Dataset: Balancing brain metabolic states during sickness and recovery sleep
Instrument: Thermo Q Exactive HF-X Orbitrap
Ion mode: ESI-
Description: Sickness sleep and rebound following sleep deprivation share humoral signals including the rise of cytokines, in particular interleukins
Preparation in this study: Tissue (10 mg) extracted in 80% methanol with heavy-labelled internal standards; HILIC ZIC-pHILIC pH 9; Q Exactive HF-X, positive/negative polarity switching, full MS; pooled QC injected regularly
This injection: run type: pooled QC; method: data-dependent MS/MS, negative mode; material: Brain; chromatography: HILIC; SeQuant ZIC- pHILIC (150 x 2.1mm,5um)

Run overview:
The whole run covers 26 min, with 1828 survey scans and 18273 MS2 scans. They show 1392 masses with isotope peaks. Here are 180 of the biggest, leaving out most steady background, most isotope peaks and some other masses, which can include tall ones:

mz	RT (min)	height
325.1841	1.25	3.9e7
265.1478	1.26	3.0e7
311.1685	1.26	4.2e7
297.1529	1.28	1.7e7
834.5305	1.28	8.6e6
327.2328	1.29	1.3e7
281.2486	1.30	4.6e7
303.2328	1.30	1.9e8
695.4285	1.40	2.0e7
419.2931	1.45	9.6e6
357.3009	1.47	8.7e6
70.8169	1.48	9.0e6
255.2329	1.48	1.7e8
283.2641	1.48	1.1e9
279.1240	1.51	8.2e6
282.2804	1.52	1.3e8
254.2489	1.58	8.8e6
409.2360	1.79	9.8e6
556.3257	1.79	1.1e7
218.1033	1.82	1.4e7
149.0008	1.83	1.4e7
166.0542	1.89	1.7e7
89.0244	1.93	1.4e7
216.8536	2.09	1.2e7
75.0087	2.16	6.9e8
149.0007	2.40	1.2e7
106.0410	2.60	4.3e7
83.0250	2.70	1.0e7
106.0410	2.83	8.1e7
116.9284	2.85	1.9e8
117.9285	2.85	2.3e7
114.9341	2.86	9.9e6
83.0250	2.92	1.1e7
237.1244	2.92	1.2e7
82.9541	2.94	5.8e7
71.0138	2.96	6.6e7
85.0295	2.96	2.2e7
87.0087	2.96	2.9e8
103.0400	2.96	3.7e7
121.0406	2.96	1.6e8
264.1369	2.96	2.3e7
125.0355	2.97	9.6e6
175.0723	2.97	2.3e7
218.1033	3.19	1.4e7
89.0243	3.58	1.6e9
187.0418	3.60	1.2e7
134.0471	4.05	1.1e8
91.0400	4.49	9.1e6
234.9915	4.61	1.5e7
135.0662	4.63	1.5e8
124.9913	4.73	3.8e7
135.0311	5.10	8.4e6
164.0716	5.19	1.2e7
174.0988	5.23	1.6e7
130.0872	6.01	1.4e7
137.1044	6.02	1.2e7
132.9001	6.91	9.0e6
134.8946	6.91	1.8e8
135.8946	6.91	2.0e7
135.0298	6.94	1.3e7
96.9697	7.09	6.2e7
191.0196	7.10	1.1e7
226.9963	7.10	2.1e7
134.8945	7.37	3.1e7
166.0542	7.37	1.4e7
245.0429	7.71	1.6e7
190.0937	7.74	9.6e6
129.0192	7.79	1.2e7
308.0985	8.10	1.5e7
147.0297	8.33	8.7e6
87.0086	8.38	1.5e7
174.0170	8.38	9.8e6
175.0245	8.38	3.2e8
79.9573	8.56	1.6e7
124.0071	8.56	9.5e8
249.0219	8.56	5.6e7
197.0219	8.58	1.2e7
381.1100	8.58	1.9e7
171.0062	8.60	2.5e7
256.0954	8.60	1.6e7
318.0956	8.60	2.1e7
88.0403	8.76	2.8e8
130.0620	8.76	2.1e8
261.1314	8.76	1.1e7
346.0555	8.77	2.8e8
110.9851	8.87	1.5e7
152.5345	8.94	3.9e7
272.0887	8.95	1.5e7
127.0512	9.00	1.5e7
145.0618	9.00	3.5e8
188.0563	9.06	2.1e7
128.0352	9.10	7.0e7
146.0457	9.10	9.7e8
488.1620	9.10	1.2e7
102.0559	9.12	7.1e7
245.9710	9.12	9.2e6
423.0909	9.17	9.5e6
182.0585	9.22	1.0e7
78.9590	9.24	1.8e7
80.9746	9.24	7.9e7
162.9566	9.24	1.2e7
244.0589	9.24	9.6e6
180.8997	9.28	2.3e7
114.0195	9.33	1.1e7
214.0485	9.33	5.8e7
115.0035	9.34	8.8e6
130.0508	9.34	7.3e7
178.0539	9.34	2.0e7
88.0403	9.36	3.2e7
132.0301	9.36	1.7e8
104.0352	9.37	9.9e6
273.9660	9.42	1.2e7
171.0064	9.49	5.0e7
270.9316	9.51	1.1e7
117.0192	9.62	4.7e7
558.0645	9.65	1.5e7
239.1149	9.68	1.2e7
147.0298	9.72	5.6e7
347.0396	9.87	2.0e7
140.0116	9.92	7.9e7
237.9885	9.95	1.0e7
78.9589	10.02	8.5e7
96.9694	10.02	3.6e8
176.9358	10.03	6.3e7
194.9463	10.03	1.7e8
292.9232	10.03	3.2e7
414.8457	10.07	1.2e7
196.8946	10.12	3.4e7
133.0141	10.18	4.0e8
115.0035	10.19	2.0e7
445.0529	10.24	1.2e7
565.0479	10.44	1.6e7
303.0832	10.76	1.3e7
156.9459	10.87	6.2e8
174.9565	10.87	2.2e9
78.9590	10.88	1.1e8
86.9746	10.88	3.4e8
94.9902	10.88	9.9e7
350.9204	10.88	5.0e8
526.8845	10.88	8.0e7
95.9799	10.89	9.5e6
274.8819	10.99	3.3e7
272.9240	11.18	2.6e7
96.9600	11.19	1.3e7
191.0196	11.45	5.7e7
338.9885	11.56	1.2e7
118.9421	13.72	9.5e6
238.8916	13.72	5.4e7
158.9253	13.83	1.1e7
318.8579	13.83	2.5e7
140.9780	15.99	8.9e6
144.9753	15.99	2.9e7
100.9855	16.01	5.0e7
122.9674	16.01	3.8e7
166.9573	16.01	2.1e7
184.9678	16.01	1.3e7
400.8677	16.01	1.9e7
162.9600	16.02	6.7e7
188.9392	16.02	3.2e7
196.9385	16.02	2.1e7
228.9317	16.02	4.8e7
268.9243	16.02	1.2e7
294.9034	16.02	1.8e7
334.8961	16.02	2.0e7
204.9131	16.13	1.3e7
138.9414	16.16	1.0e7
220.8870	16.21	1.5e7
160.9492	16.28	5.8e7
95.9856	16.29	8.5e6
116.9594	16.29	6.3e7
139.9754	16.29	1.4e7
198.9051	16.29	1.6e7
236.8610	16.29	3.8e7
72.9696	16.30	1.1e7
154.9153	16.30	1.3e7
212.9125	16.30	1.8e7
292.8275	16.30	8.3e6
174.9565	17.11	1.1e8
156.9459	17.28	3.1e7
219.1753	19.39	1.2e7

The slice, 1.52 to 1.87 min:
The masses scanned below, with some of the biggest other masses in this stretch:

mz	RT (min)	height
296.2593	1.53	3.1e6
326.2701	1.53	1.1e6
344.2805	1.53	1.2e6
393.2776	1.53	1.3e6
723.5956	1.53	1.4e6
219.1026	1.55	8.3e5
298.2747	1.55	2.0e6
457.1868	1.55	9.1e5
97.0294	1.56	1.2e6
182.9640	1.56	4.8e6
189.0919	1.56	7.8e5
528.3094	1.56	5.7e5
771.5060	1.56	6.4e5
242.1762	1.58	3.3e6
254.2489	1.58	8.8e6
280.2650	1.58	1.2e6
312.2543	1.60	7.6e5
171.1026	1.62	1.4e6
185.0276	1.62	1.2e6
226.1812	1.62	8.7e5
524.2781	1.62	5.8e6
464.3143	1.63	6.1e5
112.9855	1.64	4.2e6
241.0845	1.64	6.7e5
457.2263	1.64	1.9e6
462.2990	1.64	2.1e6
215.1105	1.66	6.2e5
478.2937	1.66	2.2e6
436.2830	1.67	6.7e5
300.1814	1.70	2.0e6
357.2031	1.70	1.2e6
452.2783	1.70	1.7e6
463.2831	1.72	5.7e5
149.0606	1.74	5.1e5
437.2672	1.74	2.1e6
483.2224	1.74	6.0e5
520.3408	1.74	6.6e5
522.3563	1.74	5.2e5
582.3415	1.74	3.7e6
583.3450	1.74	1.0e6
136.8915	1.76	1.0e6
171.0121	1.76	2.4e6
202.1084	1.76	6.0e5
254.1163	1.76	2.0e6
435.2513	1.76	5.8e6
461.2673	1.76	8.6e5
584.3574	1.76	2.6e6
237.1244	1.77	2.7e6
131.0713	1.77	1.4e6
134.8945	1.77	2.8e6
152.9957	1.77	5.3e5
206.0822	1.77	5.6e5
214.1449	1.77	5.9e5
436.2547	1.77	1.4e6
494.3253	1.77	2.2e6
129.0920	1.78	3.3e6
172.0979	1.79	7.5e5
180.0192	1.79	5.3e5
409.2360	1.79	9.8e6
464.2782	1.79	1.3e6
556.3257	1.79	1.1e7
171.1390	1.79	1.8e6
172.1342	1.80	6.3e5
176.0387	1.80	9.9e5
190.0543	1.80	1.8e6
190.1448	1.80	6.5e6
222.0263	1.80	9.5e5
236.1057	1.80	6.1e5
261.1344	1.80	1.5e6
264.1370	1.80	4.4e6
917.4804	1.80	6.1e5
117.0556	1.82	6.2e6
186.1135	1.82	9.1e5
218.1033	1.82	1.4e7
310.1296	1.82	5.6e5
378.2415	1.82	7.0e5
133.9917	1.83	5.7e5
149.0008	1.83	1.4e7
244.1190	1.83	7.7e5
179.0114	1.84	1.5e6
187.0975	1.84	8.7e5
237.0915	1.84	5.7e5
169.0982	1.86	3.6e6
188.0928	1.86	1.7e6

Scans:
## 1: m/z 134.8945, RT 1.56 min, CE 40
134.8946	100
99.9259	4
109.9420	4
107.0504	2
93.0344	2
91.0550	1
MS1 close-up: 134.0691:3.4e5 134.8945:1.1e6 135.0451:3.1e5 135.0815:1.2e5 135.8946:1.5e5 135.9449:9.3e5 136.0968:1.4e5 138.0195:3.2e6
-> Not annotated.

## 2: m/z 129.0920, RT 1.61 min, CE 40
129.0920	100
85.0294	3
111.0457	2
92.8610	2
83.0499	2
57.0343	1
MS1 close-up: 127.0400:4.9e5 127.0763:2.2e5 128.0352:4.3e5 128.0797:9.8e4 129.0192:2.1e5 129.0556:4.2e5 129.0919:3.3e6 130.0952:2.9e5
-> Likely formula C7H14O2 ([M-H]-, ion C7H13O2-).
Chance of each structure for C7H14O2 [M-H]-: 3-butyl-3-methyldioxetane, CCCCC1(C)COO1 (0.10) | something else (0.90)
Peak formulas, by exact mass: m/z 129.0920 precursor | m/z 85.0294 C4H5O2- loss of C3H8 | m/z 83.0499 C5H7O- loss of C2H6O | m/z 57.0343 C3H5O- loss of C4H8O

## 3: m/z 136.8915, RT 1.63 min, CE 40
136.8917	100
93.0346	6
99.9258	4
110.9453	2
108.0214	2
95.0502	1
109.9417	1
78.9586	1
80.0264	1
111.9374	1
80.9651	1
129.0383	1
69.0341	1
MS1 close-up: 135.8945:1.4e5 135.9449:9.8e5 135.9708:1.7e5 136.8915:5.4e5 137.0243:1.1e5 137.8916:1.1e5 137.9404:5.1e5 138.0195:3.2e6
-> No annotation.

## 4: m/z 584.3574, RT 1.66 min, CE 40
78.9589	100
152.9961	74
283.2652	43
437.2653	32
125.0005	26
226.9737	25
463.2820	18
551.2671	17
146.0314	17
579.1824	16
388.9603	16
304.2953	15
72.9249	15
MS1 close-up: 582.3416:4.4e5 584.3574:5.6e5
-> Ion formula probably C28H51N5O6P-.
Peak formulas, by exact mass: m/z 125.0005 C2H6O4P- | m/z 78.9589 O3P-

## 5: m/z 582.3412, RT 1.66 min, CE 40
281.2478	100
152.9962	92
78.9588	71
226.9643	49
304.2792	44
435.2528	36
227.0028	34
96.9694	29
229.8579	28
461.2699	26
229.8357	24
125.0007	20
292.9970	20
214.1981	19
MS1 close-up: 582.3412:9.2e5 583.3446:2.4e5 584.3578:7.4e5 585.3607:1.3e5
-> Ion formula probably C27H53NO10P-. A better scan would help confirm this.
Chance of each structure for C26H52NO8P [M+HCOO]-: CCCCCCCCCCCCCCCCCC(=O)NCCOP(=O)(O)OCC(O)COC(=O)CC (0.08) | CCCCCCCCCCCCC(=O)OCC(O)COP(=O)(O)OCCNC(=O)CCCCCCC (0.03) | CCCCCCCCCCCCCCC(=O)OCC(O)COP(=O)(O)OCCNC(=O)CCCCC (0.03) | something else (0.86)
Peak formulas, by exact mass: m/z 461.2699 C26H40NO4P-• | m/z 435.2528 C24H38NO4P-• | m/z 281.2478 C18H33O2- | m/z 152.9962 C3H6O5P- | m/z 125.0007 C2H6O4P- | m/z 96.9694 H2O4P- | m/z 78.9588 O3P-

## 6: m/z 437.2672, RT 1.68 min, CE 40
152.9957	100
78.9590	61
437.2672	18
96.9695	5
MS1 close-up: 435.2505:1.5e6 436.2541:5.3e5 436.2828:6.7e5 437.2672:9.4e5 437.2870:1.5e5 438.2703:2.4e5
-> C21H43O7P, seen as [M-H]-: LPA 18:0. Belongs to lysophosphatidic acid.
Peak formulas, by exact mass: m/z 437.2672 precursor | m/z 152.9957 C3H6O5P- | m/z 96.9695 H2O4P- | m/z 78.9590 O3P-

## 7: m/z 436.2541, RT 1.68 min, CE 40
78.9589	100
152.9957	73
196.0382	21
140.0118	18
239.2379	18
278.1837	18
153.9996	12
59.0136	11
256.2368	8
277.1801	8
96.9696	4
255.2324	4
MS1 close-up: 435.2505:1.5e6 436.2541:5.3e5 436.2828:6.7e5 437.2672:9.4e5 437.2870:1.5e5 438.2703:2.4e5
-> Tentatively the lipid LPA 18:1 (C21H41O7P, [M-H]-). What was isolated is the M+1 isotope of that ion. The spectrum may be mixed.

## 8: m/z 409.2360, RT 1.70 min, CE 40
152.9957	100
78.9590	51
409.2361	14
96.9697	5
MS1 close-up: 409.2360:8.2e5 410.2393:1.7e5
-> Composition C19H38O7P-; not identified further. Class: Glycerophospholipids.
Peak formulas, by exact mass: m/z 409.2361 precursor | m/z 152.9957 C3H6O5P- | m/z 96.9697 H2O4P- | m/z 78.9590 O3P-

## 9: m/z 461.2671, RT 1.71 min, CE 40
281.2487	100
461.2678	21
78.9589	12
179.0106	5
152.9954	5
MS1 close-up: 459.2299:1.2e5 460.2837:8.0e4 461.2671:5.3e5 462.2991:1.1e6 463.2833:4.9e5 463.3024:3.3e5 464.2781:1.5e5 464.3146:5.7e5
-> Ion formula probably C23H42O7P-. Class: Glycerophospholipids.
Peak formulas, by exact mass: m/z 461.2678 precursor | m/z 281.2487 C18H33O2- | m/z 179.0106 C5H8O5P- | m/z 152.9954 C3H6O5P- | m/z 78.9589 O3P-

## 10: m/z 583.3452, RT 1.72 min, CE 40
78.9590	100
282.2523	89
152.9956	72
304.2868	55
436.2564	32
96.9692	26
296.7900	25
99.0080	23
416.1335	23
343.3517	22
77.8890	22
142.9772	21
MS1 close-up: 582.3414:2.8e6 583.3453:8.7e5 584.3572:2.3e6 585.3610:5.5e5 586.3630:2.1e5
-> Ion formula probably C27H53NO10P-. What was isolated is the M+1 isotope of that ion.

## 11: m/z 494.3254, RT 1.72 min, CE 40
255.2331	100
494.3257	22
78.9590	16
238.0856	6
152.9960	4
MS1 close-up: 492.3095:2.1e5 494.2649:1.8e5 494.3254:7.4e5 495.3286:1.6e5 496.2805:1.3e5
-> Composition C24H49NO7P-; not identified further. Class: Glycerophospholipids.
Peak formulas, by exact mass: m/z 494.3257 precursor | m/z 255.2331 C16H31O2- | m/z 238.0856 C8H17NO5P- | m/z 78.9590 O3P-

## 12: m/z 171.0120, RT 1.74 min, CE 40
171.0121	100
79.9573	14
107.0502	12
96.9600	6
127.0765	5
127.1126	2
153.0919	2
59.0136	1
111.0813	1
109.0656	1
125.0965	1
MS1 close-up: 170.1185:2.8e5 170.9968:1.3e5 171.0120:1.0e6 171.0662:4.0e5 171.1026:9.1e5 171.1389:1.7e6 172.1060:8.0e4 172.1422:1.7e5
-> [M-H]- of C7H8O3S, probably p-Toluenesulfonic acid, Cc1ccc(S(=O)(=O)O)cc1. Class: Benzene and substituted derivatives. A better scan would help confirm this. The spectrum may be mixed.
Chance of each structure for C7H8O3S [M-H]-: p-Toluenesulfonic acid, Cc1ccc(S(=O)(=O)O)cc1 (0.81) | 2-Methylbenzenesulfonic acid, Cc1ccccc1S(=O)(=O)O (0.05) | something else (0.14)
Peak formulas, by exact mass: m/z 171.0121 precursor | m/z 107.0502 C7H7O- loss of O2S | m/z 59.0136 C2H3O2-

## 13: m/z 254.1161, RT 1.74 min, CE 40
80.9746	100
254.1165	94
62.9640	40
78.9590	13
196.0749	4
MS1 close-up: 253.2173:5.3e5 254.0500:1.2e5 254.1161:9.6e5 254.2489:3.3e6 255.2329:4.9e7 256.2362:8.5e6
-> Likely formula C9H22NO5P ([M-H]-, ion C9H21NO5P-). Class: Organic phosphonic acids and derivatives. The spectrum may be mixed.
Peak formulas, by exact mass: m/z 254.1165 precursor | m/z 80.9746 H2O3P- | m/z 78.9590 O3P-

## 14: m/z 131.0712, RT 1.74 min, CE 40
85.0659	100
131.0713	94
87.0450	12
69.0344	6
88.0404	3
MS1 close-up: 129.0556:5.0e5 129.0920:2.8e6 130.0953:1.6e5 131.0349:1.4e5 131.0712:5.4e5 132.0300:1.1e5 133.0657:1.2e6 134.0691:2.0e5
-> Composition C6H11O3-; not identified further.
Peak formulas, by exact mass: m/z 131.0713 precursor | m/z 87.0450 C4H7O2- loss of C2H4O | m/z 85.0659 C5H9O- loss of CH2O2 | m/z 69.0344 C4H5O- loss of C2H6O2

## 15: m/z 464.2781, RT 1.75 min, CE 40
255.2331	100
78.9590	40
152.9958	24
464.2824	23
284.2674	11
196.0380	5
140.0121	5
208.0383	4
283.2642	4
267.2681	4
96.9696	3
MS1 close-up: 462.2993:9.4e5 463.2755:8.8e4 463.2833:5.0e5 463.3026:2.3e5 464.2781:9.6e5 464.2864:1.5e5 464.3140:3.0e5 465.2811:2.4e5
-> Likely formula C22H44NO7P ([M-H]-, ion C22H43NO7P-). Class: Glycerophospholipids.
Peak formulas, by exact mass: m/z 464.2824 precursor | m/z 283.2642 C18H35O2- | m/z 255.2331 C16H31O2- | m/z 208.0383 C6H11NO5P- | m/z 196.0380 C5H11NO5P- | m/z 152.9958 C3H6O5P- | m/z 140.0121 C2H7NO4P- | m/z 78.9590 O3P-

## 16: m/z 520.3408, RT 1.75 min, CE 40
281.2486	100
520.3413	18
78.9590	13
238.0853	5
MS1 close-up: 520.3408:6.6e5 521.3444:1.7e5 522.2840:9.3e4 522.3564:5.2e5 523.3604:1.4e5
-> Likely formula C26H52NO7P ([M-H]-, ion C26H51NO7P-). Class: Glycerophospholipids.
Peak formulas, by exact mass: m/z 520.3413 precursor | m/z 281.2486 C18H33O2- | m/z 238.0853 C8H17NO5P- | m/z 78.9590 O3P-

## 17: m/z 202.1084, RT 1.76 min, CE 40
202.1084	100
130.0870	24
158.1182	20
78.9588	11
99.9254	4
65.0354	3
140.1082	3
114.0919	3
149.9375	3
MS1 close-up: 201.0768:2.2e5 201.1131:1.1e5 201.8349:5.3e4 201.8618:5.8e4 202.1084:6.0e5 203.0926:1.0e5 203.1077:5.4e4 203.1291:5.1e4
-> Composition C9H16NO4-; not identified further. Class: Carboxylic acids and derivatives.
Peak formulas, by exact mass: m/z 202.1084 precursor | m/z 158.1182 C8H16NO2- loss of CO2 | m/z 140.1082 C8H14NO- loss of CH2O3 | m/z 130.0870 C6H12NO2- loss of C3H4O2 | m/z 114.0919 C6H12NO- loss of C3H4O3

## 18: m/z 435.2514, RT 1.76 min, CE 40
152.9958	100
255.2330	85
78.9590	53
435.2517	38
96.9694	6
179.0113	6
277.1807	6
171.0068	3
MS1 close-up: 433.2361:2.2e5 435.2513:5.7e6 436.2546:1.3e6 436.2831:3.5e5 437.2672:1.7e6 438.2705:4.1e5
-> Comes out with scan 5, which has this ion among its fragments, so it may be a piece broken off in the ion source. From this scan alone: Likely formula C21H41O7P ([M-H]-, ion C21H40O7P-). Class: Glycerophospholipids.
Peak formulas, by exact mass: m/z 435.2517 precursor | m/z 255.2330 C16H31O2- | m/z 179.0113 C5H8O5P- | m/z 152.9958 C3H6O5P- | m/z 96.9694 H2O4P- | m/z 78.9590 O3P-

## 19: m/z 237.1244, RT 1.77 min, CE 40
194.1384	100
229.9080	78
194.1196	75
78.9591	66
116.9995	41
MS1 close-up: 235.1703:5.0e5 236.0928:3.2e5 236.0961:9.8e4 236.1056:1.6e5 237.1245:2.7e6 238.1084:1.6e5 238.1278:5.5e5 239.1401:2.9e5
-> Ion formula probably C12H17N2O3-. Some main peaks are unassigned, so the spectrum may be mixed.

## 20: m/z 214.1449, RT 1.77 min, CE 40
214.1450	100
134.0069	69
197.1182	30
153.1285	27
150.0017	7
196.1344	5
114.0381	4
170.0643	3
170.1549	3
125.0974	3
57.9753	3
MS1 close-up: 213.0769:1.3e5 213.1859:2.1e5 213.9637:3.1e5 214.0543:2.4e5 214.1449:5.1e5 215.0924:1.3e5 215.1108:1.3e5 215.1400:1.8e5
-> Ion formula probably C11H20NO3-. This spectrum alone may not be enough to confirm it. The spectrum may be mixed.

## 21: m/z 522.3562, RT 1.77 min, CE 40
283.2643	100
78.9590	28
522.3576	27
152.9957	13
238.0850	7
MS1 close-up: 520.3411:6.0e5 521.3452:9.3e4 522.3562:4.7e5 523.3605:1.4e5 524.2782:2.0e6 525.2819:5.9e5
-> Composition C26H53NO7P-; not identified further. Class: Glycerophospholipids.
Peak formulas, by exact mass: m/z 522.3576 precursor | m/z 283.2643 C18H35O2- | m/z 238.0850 C8H17NO5P- | m/z 152.9957 C3H6O5P- | m/z 78.9590 O3P-

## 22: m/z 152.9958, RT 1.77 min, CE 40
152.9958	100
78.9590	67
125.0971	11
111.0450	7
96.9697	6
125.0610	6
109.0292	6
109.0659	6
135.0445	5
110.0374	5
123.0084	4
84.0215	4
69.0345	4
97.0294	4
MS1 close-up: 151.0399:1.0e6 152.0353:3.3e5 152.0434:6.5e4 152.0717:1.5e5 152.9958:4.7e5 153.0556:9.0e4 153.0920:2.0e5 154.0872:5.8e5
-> Composition C3H6O5P-; not identified further. Possibly formed in the source.
Peak formulas, by exact mass: m/z 152.9958 precursor | m/z 96.9697 H2O4P- loss of C3H4O | m/z 78.9590 O3P- loss of C3H6O2

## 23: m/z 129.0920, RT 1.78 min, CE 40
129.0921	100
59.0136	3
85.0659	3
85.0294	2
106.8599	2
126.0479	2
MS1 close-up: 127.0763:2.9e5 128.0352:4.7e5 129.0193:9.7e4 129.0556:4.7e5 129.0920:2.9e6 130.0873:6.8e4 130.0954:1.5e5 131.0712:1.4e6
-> Likely formula C7H14O2 ([M-H]-, ion C7H13O2-).
Chance of each structure for C7H14O2 [M-H]-: pentyl acetate, CCCCCOC(C)=O (0.14) | Isoamyl acetate, CC(=O)OCCC(C)C (0.04) | 2-ethyl-3-methylbutanoic acid, CCC(C(=O)O)C(C)C (0.04) | something else (0.78)
Peak formulas, by exact mass: m/z 129.0921 precursor | m/z 85.0659 C5H9O- loss of C2H4O | m/z 85.0294 C4H5O2- loss of C3H8 | m/z 59.0136 C2H3O2- loss of C5H10

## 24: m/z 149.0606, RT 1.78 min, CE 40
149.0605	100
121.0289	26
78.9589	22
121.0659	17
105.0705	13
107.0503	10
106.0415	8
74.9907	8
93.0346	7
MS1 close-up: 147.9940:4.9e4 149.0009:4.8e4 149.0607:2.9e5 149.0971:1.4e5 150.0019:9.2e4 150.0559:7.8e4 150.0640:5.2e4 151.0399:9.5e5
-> Composition C9H9O2-; not identified further. A better scan would help confirm this.
Peak formulas, by exact mass: m/z 149.0605 precursor | m/z 121.0659 C8H9O- loss of CO | m/z 121.0289 C7H5O2- loss of C2H4 | m/z 107.0503 C7H7O- loss of C2H2O | m/z 106.0415 C7H6O-• | m/z 105.0705 C8H9- loss of CO2 | m/z 93.0346 C6H5O- loss of C3H4O

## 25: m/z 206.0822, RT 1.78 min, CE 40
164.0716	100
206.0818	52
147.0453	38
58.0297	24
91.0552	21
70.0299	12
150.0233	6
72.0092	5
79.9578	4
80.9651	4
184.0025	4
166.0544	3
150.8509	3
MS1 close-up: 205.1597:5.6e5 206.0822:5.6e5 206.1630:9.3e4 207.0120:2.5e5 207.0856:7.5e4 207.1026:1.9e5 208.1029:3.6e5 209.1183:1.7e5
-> N-acetylphenylalanine, C11H13NO3, [M-H]-, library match (level 2). SMILES CC(=O)NC(Cc1ccccc1)C(=O)O. (Carboxylic acids and derivatives).
Peak formulas, by exact mass: m/z 206.0818 precursor | m/z 164.0716 C9H10NO2- loss of C2H2O | m/z 147.0453 C9H7O2- loss of C2H5NO | m/z 91.0552 C7H7- | m/z 72.0092 C2H2NO2- | m/z 70.0299 C3H4NO- | m/z 58.0297 C2H4NO-

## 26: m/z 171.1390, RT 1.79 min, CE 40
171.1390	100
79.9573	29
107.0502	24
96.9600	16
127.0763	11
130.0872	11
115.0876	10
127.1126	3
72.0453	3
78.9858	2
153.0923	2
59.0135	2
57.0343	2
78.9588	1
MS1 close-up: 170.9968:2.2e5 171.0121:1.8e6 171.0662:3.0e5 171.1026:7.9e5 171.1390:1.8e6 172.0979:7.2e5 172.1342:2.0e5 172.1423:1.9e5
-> Likely formula C10H20O2 ([M-H]-, ion C10H19O2-). The spectrum may be mixed.

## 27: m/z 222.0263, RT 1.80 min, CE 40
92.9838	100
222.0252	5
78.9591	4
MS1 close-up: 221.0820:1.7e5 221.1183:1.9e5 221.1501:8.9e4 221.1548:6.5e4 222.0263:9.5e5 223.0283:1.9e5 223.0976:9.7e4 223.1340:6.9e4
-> Ion formula probably C7H12NO3S2-.
Chance of each structure for C7H13NO3S2 [M-H]-: Bucillamine, CC(C)(S)C(=O)NC(CS)C(=O)O (0.32) | something else (0.68)
Peak formulas, by exact mass: m/z 222.0252 precursor | m/z 92.9838 C2H5S2-

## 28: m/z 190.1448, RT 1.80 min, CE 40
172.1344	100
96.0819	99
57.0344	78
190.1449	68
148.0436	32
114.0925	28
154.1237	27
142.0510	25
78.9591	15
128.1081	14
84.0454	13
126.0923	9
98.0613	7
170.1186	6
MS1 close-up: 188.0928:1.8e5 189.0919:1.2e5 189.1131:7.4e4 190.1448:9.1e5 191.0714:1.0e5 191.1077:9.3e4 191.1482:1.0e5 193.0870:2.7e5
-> [M-H]- of C9H21NO3, probably Triisopropanolamine, CC(O)CN(CC(C)O)CC(C)O. Class: Organonitrogen compounds.
Chance of each structure for C9H21NO3 [M-H]-: Triisopropanolamine, CC(O)CN(CC(C)O)CC(C)O (0.80) | something else (0.20)
Peak formulas, by exact mass: m/z 190.1449 precursor | m/z 172.1344 C9H18NO2- loss of H2O | m/z 154.1237 C9H16NO- loss of 2 H2O | m/z 128.1081 C7H14NO- loss of C2H6O2 | m/z 126.0923 C7H12NO- | m/z 114.0925 C6H12NO- loss of C3H8O2 | m/z 98.0613 C5H8NO- | m/z 96.0819 C6H10N- | m/z 84.0454 C4H6NO- | m/z 57.0344 C3H5O-

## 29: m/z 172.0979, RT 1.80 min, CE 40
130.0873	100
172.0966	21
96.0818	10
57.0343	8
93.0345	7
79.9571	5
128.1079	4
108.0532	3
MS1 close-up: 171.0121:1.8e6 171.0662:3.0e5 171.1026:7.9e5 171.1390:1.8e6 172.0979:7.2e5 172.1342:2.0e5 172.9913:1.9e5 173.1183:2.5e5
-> Composition C8H14NO3-; not identified further. This ion alone may not settle the call.
Peak formulas, by exact mass: m/z 172.0966 precursor | m/z 130.0873 C6H12NO2- loss of C2H2O | m/z 128.1079 C7H14NO- loss of CO2 | m/z 96.0818 C6H10N- loss of C2H4O3 | m/z 93.0345 C6H5O- | m/z 57.0343 C3H5O-

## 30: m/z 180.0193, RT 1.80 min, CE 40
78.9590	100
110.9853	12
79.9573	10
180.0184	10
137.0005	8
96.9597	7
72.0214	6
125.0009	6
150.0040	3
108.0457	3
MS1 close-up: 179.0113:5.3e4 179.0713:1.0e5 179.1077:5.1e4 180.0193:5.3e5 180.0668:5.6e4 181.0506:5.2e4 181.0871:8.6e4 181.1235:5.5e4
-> Likely inorganic or metal-containing ion.

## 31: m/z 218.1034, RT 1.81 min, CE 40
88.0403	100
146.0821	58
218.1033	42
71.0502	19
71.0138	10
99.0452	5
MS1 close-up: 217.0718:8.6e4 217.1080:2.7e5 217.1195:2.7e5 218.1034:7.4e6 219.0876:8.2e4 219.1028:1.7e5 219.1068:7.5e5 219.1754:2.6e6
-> Putatively pantothenic acid (C9H17NO5, [M-H]-): CC(C)(CO)C(O)C(=O)NCCC(=O)O. Class: Organooxygen compounds.
Peak formulas, by exact mass: m/z 218.1033 precursor | m/z 146.0821 C6H12NO3- loss of C3H4O2 | m/z 99.0452 C5H7O2- | m/z 88.0403 C3H6NO2- | m/z 71.0502 C4H7O- | m/z 71.0138 C3H3O2-

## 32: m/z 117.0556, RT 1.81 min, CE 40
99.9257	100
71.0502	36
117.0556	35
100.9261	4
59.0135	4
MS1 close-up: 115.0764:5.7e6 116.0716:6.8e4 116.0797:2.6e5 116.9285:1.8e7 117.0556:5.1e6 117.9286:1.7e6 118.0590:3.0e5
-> Composition C5H9O3-; not identified further. The spectrum may be mixed.

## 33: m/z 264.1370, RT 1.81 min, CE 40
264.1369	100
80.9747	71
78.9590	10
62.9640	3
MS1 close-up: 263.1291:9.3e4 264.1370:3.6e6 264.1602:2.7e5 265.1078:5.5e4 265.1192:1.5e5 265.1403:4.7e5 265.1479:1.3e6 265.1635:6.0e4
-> Likely formula C11H24NO4P ([M-H]-, ion C11H23NO4P-).
Chance of each structure for C11H24NO4P [M-H]-: CCCCCCCCCCNC(=O)P(=O)(O)O (in silico) (0.14) | something else (0.86)
Peak formulas, by exact mass: m/z 264.1369 precursor | m/z 80.9747 H2O3P- | m/z 78.9590 O3P-

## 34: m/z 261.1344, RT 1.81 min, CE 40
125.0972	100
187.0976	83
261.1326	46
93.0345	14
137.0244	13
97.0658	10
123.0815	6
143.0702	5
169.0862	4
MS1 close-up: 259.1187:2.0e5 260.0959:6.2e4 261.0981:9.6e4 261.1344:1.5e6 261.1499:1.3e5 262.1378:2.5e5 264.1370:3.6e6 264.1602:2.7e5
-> Composition C12H21O6-; not identified further. Class: Hydroxy acids and derivatives.
Peak formulas, by exact mass: m/z 261.1326 precursor | m/z 187.0976 C9H15O4- loss of C3H6O2 | m/z 169.0862 C9H13O3- loss of C3H8O3 | m/z 137.0244 C7H5O3- | m/z 125.0972 C8H13O- | m/z 123.0815 C8H11O- | m/z 97.0658 C6H9O- | m/z 93.0345 C6H5O-

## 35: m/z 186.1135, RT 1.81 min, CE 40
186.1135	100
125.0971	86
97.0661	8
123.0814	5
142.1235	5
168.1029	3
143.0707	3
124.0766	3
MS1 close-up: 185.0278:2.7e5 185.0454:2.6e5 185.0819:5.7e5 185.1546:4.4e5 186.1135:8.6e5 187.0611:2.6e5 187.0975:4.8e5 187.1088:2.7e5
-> Tentatively 9-amino-9-oxononanoic acid, NC(=O)CCCCCCCC(=O)O or a related isomer (C9H17NO3, [M-H]-).
Chance of each structure for C9H17NO3 [M-H]-: 9-amino-9-oxononanoic acid, NC(=O)CCCCCCCC(=O)O (0.35) | 8-amino-2-methyl-8-oxooctanoic acid, CC(CCCCCC(N)=O)C(=O)O (0.04) | something else (0.61)
Peak formulas, by exact mass: m/z 186.1135 precursor | m/z 142.1235 C8H16NO- loss of CO2 | m/z 125.0971 C8H13O- loss of CH3NO2 | m/z 123.0814 C8H11O- loss of CH5NO2 | m/z 97.0661 C6H9O- loss of C3H7NO2

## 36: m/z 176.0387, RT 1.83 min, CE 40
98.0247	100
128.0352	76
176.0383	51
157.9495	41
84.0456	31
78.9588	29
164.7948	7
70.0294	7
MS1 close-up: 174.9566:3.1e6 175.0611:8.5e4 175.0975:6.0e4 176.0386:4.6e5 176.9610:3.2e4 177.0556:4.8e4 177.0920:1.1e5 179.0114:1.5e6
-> Likely formula C6H11NO3S ([M-H]-, ion C6H10NO3S-). Class: Carboxylic acids and derivatives.
Chance of each structure for C6H11NO3S [M-H]-: N-formyl-l-methionine, CSCCC(NC=O)C(=O)O (0.36) | something else (0.64)
Peak formulas, by exact mass: m/z 176.0383 precursor | m/z 128.0352 C5H6NO3- loss of CH4S | m/z 98.0247 C4H4NO2- loss of C2H6OS | m/z 84.0456 C4H6NO- loss of C2H4O2S | m/z 70.0294 C3H4NO-

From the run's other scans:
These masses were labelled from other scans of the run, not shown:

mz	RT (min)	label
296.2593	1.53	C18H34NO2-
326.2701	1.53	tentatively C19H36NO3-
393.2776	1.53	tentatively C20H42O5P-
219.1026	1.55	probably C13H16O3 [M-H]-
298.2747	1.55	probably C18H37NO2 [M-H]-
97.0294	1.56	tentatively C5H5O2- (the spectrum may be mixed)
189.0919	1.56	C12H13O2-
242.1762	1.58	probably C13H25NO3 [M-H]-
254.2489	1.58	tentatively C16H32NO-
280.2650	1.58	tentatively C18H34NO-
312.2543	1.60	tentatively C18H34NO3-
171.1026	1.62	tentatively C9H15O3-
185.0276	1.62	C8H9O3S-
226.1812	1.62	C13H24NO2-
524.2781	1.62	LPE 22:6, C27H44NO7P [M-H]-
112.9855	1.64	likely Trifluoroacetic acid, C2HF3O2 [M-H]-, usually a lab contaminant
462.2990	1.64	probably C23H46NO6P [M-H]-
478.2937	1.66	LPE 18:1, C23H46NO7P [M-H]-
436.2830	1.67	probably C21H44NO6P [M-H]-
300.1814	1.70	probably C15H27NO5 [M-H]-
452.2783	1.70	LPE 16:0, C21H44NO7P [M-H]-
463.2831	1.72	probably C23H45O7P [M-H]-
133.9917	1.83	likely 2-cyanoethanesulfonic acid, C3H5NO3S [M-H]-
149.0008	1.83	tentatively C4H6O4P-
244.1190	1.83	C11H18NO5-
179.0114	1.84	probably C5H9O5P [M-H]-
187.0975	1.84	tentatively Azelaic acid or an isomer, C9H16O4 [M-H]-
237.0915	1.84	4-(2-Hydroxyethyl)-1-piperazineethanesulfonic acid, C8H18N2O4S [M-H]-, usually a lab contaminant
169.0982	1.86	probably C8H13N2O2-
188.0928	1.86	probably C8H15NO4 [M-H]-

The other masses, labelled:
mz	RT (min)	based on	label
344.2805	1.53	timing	probably [M+HCOO]- of the molecule that gives 298.2747 (C18H37NO2)
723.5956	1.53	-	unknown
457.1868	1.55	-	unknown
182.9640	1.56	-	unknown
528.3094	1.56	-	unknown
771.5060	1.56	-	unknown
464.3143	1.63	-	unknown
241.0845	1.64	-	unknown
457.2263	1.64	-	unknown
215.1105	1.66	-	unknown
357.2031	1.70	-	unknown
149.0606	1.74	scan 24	probably C9H9O2-
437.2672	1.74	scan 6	putatively LPA 18:0, C21H43O7P [M-H]-
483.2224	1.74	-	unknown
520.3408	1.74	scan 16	probably C26H52NO7P [M-H]-
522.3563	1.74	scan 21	C26H53NO7P-
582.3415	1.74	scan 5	tentatively C27H53NO10P-
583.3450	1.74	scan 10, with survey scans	probably an isotope peak of 582.3415
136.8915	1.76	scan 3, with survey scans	probably an isotope peak of 134.8945
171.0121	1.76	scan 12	likely p-Toluenesulfonic acid, C7H8O3S [M-H]- (the spectrum may be mixed), usually a lab contaminant
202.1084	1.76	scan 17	C9H16NO4-
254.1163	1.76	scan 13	probably C9H22NO5P [M-H]- (the spectrum may be mixed)
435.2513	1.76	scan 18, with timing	C21H40O7P-, probably an in-source fragment of the molecule that gives 582.3415 (tentatively C27H53NO10P-)
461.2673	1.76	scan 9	tentatively C23H42O7P-
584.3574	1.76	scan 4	tentatively C28H51N5O6P-
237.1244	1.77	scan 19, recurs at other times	tentatively C12H17N2O3- (the spectrum may be mixed) (perhaps background, or a peak's tail)
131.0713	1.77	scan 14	C6H11O3-
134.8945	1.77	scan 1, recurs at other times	unknown (perhaps background, or a peak's tail)
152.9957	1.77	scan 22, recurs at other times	C3H6O5P- (perhaps background, or a peak's tail)
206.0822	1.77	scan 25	putatively N-acetylphenylalanine, C11H13NO3 [M-H]-
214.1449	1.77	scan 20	tentatively C11H20NO3- (the spectrum may be mixed)
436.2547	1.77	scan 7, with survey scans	probably an isotope peak of 435.2513
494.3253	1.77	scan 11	C24H49NO7P-
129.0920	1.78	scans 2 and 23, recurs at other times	probably C7H14O2 [M-H]- (perhaps background, or a peak's tail)
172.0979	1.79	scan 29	probably C8H14NO3-
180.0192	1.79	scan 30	probably an inorganic or metal-containing ion
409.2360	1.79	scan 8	C19H38O7P-
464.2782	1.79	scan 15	probably C22H44NO7P [M-H]-
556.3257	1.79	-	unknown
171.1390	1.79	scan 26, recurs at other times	probably C10H20O2 [M-H]- (the spectrum may be mixed) (perhaps background, or a peak's tail)
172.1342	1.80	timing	probably [M-H-H2O]- of the molecule that gives 190.1448 (likely Triisopropanolamine), usually a lab contaminant
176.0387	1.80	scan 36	probably C6H11NO3S [M-H]-
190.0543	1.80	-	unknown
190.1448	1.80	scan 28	likely Triisopropanolamine, C9H21NO3 [M-H]-, usually a lab contaminant
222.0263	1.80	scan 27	tentatively C7H12NO3S2-
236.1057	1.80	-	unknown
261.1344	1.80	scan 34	C12H21O6-
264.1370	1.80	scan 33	probably C11H24NO4P [M-H]-
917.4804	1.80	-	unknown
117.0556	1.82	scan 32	probably C5H9O3- (the spectrum may be mixed)
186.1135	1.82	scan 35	tentatively 9-amino-9-oxononanoic acid or an isomer, C9H17NO3 [M-H]-
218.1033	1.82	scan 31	putatively pantothenic acid, C9H17NO5 [M-H]-
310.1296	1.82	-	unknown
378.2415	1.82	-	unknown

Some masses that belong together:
- At 1.55 min, 2 masses probably come from one molecule, C18H37NO2: 298.2747 [M-H]- and 344.2805 [M+HCOO]-.
- At 1.80 min, 2 masses probably come from one molecule, likely Triisopropanolamine (C9H21NO3), usually a lab contaminant: 190.1448 [M-H]- and 172.1342 [M-H-H2O]-.